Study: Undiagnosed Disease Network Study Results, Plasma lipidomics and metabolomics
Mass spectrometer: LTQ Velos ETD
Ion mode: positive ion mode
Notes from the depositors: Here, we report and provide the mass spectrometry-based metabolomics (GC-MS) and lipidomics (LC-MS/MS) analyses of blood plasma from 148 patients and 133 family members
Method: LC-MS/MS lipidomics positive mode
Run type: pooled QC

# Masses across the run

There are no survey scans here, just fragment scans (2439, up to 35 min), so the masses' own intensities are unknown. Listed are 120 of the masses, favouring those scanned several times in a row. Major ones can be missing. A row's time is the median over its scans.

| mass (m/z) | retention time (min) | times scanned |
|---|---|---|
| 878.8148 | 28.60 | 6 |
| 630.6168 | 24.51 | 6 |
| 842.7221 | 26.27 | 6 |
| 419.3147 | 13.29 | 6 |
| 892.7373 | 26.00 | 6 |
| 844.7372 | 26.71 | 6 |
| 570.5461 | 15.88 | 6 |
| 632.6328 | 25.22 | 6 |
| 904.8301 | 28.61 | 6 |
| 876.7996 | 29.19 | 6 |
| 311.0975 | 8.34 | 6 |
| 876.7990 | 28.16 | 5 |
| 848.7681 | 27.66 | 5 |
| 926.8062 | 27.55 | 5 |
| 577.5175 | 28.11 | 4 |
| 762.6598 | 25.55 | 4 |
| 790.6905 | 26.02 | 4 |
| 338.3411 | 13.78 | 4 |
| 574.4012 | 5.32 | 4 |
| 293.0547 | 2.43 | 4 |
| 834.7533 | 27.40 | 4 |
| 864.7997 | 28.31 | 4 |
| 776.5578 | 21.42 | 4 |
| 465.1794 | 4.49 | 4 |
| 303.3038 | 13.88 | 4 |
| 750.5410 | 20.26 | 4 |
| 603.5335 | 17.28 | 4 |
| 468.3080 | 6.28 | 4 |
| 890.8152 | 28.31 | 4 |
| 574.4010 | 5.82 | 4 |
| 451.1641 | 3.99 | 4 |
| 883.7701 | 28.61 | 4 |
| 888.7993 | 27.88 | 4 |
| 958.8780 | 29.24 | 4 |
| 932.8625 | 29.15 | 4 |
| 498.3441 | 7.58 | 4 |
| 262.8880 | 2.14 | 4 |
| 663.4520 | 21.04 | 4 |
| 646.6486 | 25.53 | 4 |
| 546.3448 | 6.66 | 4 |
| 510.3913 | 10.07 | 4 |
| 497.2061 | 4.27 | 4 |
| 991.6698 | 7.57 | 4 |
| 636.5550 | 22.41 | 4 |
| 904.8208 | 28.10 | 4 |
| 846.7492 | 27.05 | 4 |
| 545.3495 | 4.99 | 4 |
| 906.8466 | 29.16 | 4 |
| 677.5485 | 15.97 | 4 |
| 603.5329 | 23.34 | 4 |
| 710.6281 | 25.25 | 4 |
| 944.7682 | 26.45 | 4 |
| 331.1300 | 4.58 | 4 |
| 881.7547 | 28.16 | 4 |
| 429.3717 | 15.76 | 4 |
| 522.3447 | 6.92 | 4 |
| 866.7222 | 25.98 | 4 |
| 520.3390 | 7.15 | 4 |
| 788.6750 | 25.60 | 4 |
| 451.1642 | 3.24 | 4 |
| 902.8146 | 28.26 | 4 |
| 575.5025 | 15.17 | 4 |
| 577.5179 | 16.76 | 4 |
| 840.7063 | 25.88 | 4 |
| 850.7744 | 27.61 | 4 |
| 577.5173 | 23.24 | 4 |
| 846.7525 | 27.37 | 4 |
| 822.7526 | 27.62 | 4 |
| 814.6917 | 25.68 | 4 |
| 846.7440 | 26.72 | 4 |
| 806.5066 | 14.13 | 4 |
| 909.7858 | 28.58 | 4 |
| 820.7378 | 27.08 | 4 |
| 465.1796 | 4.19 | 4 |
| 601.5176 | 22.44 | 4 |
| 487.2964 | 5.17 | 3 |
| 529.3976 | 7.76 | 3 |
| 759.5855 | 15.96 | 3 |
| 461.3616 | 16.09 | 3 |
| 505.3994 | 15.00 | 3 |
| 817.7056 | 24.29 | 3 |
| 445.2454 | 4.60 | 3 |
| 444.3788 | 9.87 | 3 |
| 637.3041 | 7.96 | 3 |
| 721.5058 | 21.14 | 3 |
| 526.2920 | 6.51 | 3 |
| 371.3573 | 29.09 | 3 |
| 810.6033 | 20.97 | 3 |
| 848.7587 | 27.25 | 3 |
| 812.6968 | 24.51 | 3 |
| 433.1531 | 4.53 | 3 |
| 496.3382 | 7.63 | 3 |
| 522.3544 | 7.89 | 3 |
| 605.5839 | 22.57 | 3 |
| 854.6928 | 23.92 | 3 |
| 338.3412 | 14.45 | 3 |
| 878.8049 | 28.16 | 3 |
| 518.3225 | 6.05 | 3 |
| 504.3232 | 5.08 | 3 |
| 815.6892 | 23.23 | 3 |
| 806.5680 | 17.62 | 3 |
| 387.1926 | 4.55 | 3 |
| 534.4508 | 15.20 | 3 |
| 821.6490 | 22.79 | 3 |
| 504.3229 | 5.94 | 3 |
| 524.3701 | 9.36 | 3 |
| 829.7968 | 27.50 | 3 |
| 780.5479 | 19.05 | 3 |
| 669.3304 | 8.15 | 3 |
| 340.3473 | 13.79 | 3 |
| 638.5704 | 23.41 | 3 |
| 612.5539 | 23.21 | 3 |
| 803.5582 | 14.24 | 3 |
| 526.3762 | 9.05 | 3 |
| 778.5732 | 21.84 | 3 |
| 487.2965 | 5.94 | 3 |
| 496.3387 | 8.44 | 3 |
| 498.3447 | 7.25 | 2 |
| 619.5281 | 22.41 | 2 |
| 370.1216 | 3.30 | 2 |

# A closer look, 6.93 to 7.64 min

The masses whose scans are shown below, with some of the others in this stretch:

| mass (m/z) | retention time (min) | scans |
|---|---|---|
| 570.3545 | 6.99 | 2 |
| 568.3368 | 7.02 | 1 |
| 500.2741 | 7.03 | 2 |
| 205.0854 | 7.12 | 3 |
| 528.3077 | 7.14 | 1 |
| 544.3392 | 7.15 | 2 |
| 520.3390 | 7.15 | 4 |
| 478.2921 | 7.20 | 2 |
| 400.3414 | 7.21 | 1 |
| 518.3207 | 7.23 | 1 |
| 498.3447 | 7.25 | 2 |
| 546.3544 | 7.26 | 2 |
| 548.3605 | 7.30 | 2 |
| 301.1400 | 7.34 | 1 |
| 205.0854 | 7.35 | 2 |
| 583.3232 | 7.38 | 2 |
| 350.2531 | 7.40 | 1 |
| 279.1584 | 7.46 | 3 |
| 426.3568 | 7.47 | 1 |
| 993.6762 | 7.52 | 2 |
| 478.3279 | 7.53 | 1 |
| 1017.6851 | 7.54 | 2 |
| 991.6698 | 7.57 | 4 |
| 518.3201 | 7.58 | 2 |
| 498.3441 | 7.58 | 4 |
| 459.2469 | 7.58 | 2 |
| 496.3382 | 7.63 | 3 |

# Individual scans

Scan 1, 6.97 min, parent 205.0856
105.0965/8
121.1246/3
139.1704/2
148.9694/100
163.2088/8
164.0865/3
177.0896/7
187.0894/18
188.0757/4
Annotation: Ion formula probably C12H13O3+. This scan alone may not settle the call. Some main peaks are unassigned, so the spectrum may be mixed.

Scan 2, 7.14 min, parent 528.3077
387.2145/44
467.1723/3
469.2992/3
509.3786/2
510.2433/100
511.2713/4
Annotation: Composition C27H47NO7P+; not identified further. This scan alone may not settle the call. Some main peaks are unassigned, so the spectrum may be mixed.

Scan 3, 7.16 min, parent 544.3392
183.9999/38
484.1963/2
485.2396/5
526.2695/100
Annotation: Ion formula probably C28H51NO7P+. Some main peaks are unassigned, so the spectrum may be mixed.

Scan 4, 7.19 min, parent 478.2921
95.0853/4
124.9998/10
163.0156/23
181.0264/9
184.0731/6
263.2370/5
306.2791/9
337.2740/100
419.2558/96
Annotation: Composition C23H45NO7P+; not identified further. Likely class: Glycerophospholipids.
Peaks: m/z 95.0853 C7H11+; m/z 124.9998 C2H6O4P+; m/z 163.0156 C5H8O4P+; m/z 181.0264 C5H10O5P+; m/z 184.0731 C5H15NO4P+; m/z 263.2370 C18H31O+; m/z 306.2791 C20H36NO+; m/z 337.2740 C21H37O3+; m/z 419.2558 C21H40O6P+

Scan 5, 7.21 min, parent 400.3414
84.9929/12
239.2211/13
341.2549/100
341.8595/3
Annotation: Ion formula probably C23H46NO4+.

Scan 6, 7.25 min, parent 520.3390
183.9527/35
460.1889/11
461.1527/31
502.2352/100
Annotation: Composition C26H51NO7P+; not identified further. This scan alone may not settle the call. Some main peaks are unassigned, so the spectrum may be mixed.

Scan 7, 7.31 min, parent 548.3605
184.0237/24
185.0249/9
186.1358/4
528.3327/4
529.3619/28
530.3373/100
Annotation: Ion formula probably C28H53NO7P+. The selected precursor is its M+2 isotope peak.

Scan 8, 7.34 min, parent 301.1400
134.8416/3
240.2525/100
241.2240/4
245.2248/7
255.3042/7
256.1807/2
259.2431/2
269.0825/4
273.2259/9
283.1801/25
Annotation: Composition C16H22NaO4+; not identified further. This ion alone may not settle the call. Some main peaks are unassigned, so the spectrum may be mixed.

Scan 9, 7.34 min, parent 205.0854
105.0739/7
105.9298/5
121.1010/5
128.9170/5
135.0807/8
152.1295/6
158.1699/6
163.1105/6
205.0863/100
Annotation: Ion formula probably C12H13O3+.

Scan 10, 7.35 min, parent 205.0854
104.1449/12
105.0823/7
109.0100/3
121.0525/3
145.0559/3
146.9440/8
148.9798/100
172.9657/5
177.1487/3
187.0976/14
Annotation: Ion formula probably C12H13O3+. This scan alone may not settle the call. Some main peaks are unassigned, so the spectrum may be mixed.

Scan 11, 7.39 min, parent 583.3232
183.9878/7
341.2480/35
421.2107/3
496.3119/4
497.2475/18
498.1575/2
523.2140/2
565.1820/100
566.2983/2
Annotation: Ion formula probably C32H48NaO8+. This scan alone may not settle the call. Some main peaks are unassigned, so the spectrum may be mixed.

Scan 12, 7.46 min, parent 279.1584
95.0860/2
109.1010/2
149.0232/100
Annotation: [M+H]+ of C16H22O4; a weak lead is Dibutyl phthalate, CCCCOC(=O)c1ccccc1C(=O)OCCCC or something close to it. Likely class: Benzene and substituted derivatives.
Peaks: m/z 149.0232 C8H5O3+

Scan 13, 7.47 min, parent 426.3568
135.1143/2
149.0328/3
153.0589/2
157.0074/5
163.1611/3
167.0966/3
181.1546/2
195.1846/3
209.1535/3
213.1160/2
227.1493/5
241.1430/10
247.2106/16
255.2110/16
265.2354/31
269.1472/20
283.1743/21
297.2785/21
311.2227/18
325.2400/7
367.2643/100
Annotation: Ion formula probably C25H48NO4+. This scan alone may not settle the call. Some main peaks are unassigned, so the spectrum may be mixed.

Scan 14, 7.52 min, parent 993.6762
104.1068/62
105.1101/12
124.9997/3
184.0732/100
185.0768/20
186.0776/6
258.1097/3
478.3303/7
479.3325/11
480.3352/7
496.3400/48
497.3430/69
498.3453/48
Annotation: Ion formula probably C48H101N2O14P2+. The selected precursor is its M+2 isotope peak.

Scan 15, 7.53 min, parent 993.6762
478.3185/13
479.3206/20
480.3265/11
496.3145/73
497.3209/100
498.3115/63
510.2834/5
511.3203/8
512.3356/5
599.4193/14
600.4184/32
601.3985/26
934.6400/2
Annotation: Ion formula probably C48H101N2O14P2+. The selected precursor is its M+2 isotope peak.

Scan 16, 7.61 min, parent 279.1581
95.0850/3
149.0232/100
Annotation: [M+H]+ of C16H22O4; a weak lead is Dibutyl phthalate, CCCCOC(=O)c1ccccc1C(=O)OCCCC or something close to it. Likely class: Benzene and substituted derivatives.
Peaks: m/z 149.0232 C8H5O3+

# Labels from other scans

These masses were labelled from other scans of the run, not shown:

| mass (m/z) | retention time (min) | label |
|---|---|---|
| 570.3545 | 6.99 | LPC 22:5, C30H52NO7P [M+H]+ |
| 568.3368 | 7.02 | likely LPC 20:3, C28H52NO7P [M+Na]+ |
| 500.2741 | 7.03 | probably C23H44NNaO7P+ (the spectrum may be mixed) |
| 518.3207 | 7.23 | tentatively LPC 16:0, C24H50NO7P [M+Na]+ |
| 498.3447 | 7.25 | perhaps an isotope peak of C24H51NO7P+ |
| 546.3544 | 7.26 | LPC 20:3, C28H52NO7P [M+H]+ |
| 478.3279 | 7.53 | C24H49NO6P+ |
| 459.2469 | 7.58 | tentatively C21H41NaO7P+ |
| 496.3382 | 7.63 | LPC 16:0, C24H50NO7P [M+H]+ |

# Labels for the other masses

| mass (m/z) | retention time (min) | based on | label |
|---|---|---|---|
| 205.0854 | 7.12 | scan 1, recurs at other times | tentatively C12H13O3+ (the spectrum may be mixed) (perhaps background, or a peak's tail) |
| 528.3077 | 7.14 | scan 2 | probably C27H47NO7P+ (the spectrum may be mixed) |
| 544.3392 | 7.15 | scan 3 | tentatively C28H51NO7P+ (the spectrum may be mixed) |
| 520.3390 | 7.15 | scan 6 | probably C26H51NO7P+ (the spectrum may be mixed) |
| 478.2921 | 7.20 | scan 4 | C23H45NO7P+ |
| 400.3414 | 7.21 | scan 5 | tentatively C23H46NO4+ |
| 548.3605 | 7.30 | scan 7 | perhaps an isotope peak of C28H53NO7P+ |
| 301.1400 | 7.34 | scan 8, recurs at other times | probably C16H22NaO4+ (the spectrum may be mixed) (perhaps background, or a peak's tail) |
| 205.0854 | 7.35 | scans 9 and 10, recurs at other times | tentatively C12H13O3+ (perhaps background, or a peak's tail) |
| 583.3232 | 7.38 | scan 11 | tentatively C32H48NaO8+ (the spectrum may be mixed) |
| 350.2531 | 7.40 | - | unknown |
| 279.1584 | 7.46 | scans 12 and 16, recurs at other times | tentatively Dibutyl phthalate or an isomer, C16H22O4 [M+H]+, usually a lab contaminant (perhaps background, or a peak's tail) |
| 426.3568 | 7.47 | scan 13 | tentatively C25H48NO4+ (the spectrum may be mixed) |
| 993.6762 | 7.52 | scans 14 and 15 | perhaps an isotope peak of C48H101N2O14P2+ |
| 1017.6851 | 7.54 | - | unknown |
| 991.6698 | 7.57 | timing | probably [2M+H]+ of the molecule that gives 496.3382 (LPC 16:0) |
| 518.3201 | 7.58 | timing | probably [M+Na]+ of the molecule that gives 496.3382 (LPC 16:0) |
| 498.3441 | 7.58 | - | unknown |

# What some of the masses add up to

- At 7.63 min, 3 masses probably come from one molecule, LPC 16:0 (C24H50NO7P): 496.3382 [M+H]+, 518.3201 [M+Na]+ and 991.6698 [2M+H]+.